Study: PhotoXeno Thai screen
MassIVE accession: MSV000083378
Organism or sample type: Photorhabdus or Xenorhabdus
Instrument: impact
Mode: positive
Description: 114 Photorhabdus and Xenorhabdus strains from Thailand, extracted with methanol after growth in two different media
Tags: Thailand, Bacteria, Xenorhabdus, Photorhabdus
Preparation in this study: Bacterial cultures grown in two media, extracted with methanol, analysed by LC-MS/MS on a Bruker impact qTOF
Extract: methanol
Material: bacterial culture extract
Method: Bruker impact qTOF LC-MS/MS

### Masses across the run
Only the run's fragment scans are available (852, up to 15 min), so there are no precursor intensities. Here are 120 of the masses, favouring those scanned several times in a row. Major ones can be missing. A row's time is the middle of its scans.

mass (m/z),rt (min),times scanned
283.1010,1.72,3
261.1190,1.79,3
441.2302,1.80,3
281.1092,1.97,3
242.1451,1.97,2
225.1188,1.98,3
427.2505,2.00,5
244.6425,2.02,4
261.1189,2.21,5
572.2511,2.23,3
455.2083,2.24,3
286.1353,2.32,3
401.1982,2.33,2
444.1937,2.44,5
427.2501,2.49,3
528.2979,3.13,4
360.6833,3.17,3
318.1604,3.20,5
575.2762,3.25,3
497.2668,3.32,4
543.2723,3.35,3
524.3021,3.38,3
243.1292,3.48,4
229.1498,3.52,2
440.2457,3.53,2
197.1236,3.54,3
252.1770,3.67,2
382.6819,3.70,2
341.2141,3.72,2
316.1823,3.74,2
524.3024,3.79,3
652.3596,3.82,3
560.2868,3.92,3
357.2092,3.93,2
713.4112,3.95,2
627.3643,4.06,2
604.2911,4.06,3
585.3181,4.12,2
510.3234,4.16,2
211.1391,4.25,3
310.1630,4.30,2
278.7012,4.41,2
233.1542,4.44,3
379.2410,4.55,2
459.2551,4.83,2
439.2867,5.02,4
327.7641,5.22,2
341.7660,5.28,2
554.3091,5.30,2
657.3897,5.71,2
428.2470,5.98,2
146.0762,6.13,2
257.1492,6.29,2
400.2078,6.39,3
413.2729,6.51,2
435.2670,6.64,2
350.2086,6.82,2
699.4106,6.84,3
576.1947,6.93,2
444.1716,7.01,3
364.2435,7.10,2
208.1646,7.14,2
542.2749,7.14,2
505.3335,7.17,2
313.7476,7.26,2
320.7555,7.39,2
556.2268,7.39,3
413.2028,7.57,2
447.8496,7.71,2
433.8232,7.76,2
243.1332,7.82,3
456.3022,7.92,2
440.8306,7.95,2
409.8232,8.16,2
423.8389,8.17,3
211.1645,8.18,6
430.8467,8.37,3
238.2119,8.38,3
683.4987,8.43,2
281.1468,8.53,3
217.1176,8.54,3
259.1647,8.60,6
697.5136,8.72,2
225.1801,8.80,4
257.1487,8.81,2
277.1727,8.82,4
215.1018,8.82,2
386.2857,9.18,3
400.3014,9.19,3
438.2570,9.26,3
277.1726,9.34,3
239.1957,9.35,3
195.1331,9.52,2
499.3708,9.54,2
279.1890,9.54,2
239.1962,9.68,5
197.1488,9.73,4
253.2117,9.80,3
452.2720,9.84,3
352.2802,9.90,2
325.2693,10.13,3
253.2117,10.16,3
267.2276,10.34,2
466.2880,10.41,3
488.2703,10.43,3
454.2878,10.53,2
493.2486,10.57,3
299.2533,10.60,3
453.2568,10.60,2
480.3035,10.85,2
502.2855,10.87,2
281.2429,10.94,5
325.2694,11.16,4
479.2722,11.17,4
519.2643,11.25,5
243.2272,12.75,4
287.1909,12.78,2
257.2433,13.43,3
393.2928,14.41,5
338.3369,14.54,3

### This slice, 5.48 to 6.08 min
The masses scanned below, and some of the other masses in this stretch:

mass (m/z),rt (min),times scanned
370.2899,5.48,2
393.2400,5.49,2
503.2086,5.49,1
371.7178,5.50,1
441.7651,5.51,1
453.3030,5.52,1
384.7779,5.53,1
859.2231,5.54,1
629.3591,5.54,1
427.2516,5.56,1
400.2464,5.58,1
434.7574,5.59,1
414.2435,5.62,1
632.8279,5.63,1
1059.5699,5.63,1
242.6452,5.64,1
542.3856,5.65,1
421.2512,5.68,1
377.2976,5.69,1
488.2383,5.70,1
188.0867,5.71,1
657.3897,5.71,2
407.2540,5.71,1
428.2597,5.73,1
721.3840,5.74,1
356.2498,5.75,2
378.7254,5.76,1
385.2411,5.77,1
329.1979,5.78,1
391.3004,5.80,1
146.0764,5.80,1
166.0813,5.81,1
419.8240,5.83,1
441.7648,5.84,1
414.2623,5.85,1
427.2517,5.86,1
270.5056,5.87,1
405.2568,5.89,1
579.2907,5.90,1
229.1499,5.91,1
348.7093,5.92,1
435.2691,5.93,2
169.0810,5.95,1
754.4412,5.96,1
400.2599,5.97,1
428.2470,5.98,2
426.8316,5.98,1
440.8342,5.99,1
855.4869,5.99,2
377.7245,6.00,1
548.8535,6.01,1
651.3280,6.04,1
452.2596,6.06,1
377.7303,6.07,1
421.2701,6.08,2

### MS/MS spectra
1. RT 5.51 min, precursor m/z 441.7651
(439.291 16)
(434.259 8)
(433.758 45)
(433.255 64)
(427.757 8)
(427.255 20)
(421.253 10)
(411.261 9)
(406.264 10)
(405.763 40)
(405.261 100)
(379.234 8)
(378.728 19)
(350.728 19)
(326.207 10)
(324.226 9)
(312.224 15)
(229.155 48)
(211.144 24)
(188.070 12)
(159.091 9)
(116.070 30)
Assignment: Small ions: 116.070 C5H10NO2+. No confident formula. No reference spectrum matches.

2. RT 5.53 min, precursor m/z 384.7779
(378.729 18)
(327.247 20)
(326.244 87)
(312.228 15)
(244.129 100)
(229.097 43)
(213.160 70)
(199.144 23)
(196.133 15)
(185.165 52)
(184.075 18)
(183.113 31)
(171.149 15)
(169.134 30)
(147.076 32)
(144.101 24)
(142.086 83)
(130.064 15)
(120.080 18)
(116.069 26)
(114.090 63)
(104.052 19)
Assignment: Small ions: 116.069 C5H10NO2+. No confident formula. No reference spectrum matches.

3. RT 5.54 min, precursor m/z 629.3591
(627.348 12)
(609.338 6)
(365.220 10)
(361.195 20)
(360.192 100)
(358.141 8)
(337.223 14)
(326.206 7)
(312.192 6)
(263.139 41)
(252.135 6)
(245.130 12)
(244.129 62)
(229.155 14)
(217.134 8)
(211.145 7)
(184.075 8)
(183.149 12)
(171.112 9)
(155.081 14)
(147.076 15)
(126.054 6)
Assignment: Ion C32H49N6O7+, likely [M+H]+ of C32H48N6O7; structure open. Confidence 0.77.
Peak formulas, by exact mass:
126.054 C6H8NO2+
147.076 C5H11N2O3+
155.081 C7H11N2O2+
171.112 C8H15N2O2+
183.149 C10H19N2O+
184.075 C12H10NO+
217.134 C13H17N2O+
358.141 C18H20N3O5+

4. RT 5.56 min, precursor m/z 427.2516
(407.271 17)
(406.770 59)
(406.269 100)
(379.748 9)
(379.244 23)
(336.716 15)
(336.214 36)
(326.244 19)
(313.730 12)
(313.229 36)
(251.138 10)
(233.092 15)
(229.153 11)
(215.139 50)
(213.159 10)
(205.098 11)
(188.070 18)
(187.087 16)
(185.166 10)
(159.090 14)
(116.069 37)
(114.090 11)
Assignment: Small ions: 116.069 C5H10NO2+. No confident formula. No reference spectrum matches.

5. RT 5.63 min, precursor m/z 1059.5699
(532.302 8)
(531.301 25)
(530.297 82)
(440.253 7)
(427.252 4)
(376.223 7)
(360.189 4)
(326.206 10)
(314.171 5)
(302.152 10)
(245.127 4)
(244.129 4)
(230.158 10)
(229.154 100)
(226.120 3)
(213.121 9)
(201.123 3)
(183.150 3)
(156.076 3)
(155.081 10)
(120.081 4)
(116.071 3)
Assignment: Composition C54H79N10O12+; not identified further.

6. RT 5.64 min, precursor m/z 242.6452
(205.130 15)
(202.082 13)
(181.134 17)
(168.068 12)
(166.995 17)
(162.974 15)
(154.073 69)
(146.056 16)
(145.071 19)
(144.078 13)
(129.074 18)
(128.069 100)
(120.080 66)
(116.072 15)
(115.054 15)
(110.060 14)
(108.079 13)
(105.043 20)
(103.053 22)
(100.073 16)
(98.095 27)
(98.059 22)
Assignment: No confident formula. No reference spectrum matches.

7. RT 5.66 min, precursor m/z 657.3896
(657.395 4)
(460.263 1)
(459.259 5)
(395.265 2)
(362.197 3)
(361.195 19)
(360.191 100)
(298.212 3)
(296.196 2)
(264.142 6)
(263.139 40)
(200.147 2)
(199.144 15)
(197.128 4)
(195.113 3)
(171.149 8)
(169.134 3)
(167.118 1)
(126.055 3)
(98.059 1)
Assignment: Likely CC(C)C(N)C(=O)NC(C(=O)NC(C(=O)N1CCCC1C(=O)N1CCCC1C(=O)NC(Cc1ccccc1)C(=O)O)C(C)C)C(C)C or a close isomer (C34H52N6O7, [M+H]+). Confidence 0.72. Likely class: Polypeptides.
Peak formulas, by exact mass:
171.149 C9H19N2O+
197.128 C10H17N2O2+
199.144 C10H19N2O2+
459.259 C24H35N4O5+
657.395 C34H53N6O7+ precursor

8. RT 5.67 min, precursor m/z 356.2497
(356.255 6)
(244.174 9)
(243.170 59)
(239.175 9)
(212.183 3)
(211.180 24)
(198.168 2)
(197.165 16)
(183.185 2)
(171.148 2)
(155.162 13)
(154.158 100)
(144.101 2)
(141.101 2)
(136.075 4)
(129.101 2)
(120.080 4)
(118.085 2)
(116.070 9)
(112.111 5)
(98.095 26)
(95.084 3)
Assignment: Ion C18H34N3O4+, likely [M+H]+ of C18H33N3O4; structure open. Confidence 0.74. Likely class: Carboxylic acids and derivatives. A better scan would help confirm this.
Peak formulas, by exact mass:
98.095 C6H12N+
112.111 C7H14N+
116.070 C5H10NO2+
120.080 C8H10N+
136.075 C8H10NO+
154.158 C10H20N+
197.165 C11H21N2O+
211.180 C12H23N2O+
239.175 C13H23N2O2+
356.255 C18H34N3O4+ precursor

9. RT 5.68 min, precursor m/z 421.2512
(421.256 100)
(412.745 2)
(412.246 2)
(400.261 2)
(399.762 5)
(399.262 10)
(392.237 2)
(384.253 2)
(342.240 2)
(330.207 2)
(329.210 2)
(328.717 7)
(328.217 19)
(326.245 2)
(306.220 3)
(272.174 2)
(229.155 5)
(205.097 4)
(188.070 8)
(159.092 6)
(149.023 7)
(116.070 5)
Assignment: Small ions: 116.070 C5H10NO2+. No confident formula. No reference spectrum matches.

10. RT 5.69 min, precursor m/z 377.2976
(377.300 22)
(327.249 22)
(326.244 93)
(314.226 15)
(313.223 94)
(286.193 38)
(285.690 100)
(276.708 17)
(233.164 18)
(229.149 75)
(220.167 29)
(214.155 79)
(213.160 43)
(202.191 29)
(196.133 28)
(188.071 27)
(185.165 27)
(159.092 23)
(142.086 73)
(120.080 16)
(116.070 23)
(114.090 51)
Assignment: Small ions: 116.070 C5H10NO2+. No confident formula. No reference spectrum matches.

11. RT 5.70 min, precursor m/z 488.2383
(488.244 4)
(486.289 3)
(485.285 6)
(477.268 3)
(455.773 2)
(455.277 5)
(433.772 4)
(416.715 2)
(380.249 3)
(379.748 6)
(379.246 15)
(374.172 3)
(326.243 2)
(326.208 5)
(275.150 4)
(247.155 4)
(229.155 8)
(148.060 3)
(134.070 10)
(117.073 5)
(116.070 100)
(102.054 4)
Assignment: Small ions: 116.070 C5H10NO2+. Tentative formulas, best first: C30H34NO5+, score 0.13. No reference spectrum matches.

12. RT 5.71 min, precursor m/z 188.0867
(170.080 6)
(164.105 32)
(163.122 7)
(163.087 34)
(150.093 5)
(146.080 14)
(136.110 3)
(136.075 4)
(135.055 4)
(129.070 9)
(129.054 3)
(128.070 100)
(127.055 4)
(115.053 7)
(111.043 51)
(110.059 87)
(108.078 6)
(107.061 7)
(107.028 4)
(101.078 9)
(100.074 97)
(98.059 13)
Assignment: No confident formula. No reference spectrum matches.

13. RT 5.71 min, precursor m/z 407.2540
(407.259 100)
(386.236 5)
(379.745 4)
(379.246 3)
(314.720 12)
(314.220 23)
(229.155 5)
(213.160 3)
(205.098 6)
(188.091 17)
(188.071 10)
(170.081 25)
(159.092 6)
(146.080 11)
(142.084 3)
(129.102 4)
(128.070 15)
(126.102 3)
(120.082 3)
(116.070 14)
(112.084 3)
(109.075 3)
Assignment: Small ions: 146.080 C6H12NO3+, 116.070 C5H10NO2+. No confident formula. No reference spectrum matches.

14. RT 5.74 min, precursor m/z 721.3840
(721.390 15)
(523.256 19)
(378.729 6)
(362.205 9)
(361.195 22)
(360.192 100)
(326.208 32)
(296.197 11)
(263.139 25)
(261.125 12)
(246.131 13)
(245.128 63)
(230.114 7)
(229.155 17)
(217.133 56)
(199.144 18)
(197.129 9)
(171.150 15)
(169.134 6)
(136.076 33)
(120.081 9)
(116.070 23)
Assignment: Ion C38H53N6O8+, likely [M+H]+ of C38H52N6O8; structure open. Confidence 0.99. Likely class: Polypeptides.
Peak formulas, by exact mass:
116.070 C5H10NO2+
120.081 C8H10N+
136.076 C8H10NO+
169.134 C9H17N2O+
171.150 C9H19N2O+
197.129 C10H17N2O2+
199.144 C10H19N2O2+
217.133 C13H17N2O+
523.256 C28H35N4O6+
721.390 C38H53N6O8+ precursor

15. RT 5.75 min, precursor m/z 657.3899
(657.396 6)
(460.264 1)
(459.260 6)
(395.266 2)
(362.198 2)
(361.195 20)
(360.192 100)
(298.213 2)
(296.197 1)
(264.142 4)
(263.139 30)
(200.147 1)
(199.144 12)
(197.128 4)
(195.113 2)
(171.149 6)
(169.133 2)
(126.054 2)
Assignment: Likely CC(C)C(N)C(=O)NC(C(=O)NC(C(=O)N1CCCC1C(=O)N1CCCC1C(=O)NC(Cc1ccccc1)C(=O)O)C(C)C)C(C)C or a close isomer (C34H52N6O7, [M+H]+). Confidence 0.72. Likely class: Polypeptides.
Peak formulas, by exact mass:
171.149 C9H19N2O+
199.144 C10H19N2O2+
459.260 C24H35N4O5+
657.396 C34H53N6O7+ precursor

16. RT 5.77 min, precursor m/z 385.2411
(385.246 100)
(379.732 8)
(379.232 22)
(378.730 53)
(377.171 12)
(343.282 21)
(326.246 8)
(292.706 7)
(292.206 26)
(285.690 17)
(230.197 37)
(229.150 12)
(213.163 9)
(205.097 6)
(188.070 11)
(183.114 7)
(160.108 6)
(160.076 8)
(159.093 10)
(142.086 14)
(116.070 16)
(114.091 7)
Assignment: Small ions: 116.070 C5H10NO2+. No confident formula. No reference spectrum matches.

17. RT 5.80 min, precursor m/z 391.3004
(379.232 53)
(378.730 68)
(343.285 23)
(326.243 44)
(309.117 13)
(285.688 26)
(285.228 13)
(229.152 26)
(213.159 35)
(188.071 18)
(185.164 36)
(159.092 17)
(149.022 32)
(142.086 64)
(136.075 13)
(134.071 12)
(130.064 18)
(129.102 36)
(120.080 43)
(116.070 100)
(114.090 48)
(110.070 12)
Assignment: Small ions: 116.070 C5H10NO2+. No confident formula. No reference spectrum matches.

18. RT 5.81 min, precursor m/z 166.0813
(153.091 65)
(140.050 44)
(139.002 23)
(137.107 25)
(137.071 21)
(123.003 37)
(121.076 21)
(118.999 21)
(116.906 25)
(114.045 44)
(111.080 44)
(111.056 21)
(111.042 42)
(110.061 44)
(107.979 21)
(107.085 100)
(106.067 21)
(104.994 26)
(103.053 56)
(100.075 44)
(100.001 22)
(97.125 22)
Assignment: No confident formula. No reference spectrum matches.

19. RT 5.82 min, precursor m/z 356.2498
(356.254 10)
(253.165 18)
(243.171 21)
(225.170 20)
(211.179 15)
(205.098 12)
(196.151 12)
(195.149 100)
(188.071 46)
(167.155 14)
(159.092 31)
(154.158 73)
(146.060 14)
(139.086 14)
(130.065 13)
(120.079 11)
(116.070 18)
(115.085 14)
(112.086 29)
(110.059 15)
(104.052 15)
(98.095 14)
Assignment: Small ions: 167.155 C10H19N2+, 154.158 C10H20N+, 116.070 C5H10NO2+, 115.085 C5H11N2O+, 98.095 C6H12N+. No confident formula. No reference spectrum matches.

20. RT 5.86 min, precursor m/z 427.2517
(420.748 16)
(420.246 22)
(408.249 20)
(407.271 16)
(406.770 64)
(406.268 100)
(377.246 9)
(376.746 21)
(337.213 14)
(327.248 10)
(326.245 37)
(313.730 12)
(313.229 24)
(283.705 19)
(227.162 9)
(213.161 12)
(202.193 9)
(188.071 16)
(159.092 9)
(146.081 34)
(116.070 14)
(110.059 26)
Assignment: Small ions: 116.070 C5H10NO2+. No confident formula. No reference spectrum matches.

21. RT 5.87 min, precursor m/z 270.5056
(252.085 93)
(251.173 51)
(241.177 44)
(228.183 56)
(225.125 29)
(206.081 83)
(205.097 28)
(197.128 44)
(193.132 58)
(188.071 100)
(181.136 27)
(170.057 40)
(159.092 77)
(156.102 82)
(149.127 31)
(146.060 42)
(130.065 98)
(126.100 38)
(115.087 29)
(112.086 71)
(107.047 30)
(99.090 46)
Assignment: No confident formula. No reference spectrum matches.

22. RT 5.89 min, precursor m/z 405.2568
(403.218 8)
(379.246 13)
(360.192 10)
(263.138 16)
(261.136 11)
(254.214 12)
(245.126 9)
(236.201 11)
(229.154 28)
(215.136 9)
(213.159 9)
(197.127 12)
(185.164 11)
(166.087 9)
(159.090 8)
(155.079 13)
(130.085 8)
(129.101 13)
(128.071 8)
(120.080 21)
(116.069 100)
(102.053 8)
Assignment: Small ions: 116.069 C5H10NO2+, 102.053 C4H8NO2+. No confident formula. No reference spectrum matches.

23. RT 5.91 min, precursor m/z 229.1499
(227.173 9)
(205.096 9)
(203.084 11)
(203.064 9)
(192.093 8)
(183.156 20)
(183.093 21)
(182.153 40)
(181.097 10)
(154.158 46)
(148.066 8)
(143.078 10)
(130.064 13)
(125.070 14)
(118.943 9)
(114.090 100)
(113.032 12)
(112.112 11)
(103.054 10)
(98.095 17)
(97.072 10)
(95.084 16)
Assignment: Small ions: 154.158 C10H20N+, 112.112 C7H14N+. No confident formula. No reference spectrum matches.

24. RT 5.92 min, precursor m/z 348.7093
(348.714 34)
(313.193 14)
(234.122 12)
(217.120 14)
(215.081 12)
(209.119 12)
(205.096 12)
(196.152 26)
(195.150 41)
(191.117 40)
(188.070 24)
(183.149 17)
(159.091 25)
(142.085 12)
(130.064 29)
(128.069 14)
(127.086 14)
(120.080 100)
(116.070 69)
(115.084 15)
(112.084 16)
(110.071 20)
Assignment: Small ions: 116.070 C5H10NO2+, 115.084 C5H11N2O+. No confident formula. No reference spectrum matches.

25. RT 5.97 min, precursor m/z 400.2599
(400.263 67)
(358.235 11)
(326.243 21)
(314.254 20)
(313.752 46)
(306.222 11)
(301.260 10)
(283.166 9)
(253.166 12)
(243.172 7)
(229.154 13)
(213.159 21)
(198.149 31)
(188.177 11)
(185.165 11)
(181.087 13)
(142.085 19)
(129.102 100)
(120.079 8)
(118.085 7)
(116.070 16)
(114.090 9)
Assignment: Small ions: 118.085 C5H12NO2+, 116.070 C5H10NO2+. No confident formula. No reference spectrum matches.

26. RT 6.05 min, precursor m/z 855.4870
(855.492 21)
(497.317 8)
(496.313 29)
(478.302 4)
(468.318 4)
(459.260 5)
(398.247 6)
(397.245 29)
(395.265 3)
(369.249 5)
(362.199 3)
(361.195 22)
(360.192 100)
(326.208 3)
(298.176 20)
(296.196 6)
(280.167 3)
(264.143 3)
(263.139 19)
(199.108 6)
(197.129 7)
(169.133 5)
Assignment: [M+H]+ of C43H66N8O10; a weak lead is CC(C)C(NC(=O)C(NC(=O)C1CCCN1C(=O)C(N)C(C)O)C(C)C)C(=O)NC(C(=O)N1CCCC1C(=O)N1CCCC1C(=O)NC(Cc1ccccc1)C(=O)O)C(C)C or something close to it. Confidence 0.61. Likely class: Polypeptides.
Peak formulas, by exact mass:
169.133 C9H17N2O+
197.129 C10H17N2O2+
199.108 C9H15N2O3+
855.492 C43H67N8O10+ precursor

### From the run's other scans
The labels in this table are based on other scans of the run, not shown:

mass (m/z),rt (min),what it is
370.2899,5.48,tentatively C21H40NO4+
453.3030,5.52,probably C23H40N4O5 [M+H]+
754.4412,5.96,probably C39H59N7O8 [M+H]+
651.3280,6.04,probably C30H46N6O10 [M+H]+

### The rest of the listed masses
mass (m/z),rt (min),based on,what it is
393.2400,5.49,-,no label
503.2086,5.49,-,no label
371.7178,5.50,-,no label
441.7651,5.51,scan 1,no label
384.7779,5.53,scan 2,no label
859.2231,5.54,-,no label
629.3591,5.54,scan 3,probably C32H48N6O7 [M+H]+
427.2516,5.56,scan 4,no label
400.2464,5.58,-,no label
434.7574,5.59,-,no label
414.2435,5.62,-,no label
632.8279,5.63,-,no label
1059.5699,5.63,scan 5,probably C54H79N10O12+
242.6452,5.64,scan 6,no label
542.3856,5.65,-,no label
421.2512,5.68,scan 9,no label
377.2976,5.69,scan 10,no label
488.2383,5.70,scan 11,no label
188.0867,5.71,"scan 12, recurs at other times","no label (perhaps background, or a peak's tail)"
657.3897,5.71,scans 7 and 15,"likely CC(C)C(N)C(=O)NC(C(=O)NC(C(=O)N1CCCC1C(=O)N1CCCC1C(=O)NC(Cc1ccccc1)C(=O)O)C(C)C)C(C)C or an isomer, C34H52N6O7 [M+H]+"
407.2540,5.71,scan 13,no label
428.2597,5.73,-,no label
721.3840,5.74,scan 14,probably C38H52N6O8 [M+H]+
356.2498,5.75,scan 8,probably C18H33N3O4 [M+H]+
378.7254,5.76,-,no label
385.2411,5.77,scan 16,no label
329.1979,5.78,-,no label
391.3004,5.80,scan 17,no label
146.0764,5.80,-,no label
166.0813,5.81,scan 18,no label
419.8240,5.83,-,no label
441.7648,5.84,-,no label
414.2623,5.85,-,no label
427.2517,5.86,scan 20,no label
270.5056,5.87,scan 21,no label
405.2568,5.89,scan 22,no label
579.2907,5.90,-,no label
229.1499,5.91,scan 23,no label
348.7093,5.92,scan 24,no label
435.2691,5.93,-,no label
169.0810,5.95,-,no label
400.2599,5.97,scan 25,no label
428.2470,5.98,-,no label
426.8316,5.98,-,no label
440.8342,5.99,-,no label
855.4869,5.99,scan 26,"tentatively CC(C)C(NC(=O)C(NC(=O)C1CCCN1C(=O)C(N)C(C)O)C(C)C)C(=O)NC(C(=O)N1CCCC1C(=O)N1CCCC1C(=O)NC(Cc1ccccc1)C(=O)O)C(C)C or an isomer, C43H66N8O10 [M+H]+"
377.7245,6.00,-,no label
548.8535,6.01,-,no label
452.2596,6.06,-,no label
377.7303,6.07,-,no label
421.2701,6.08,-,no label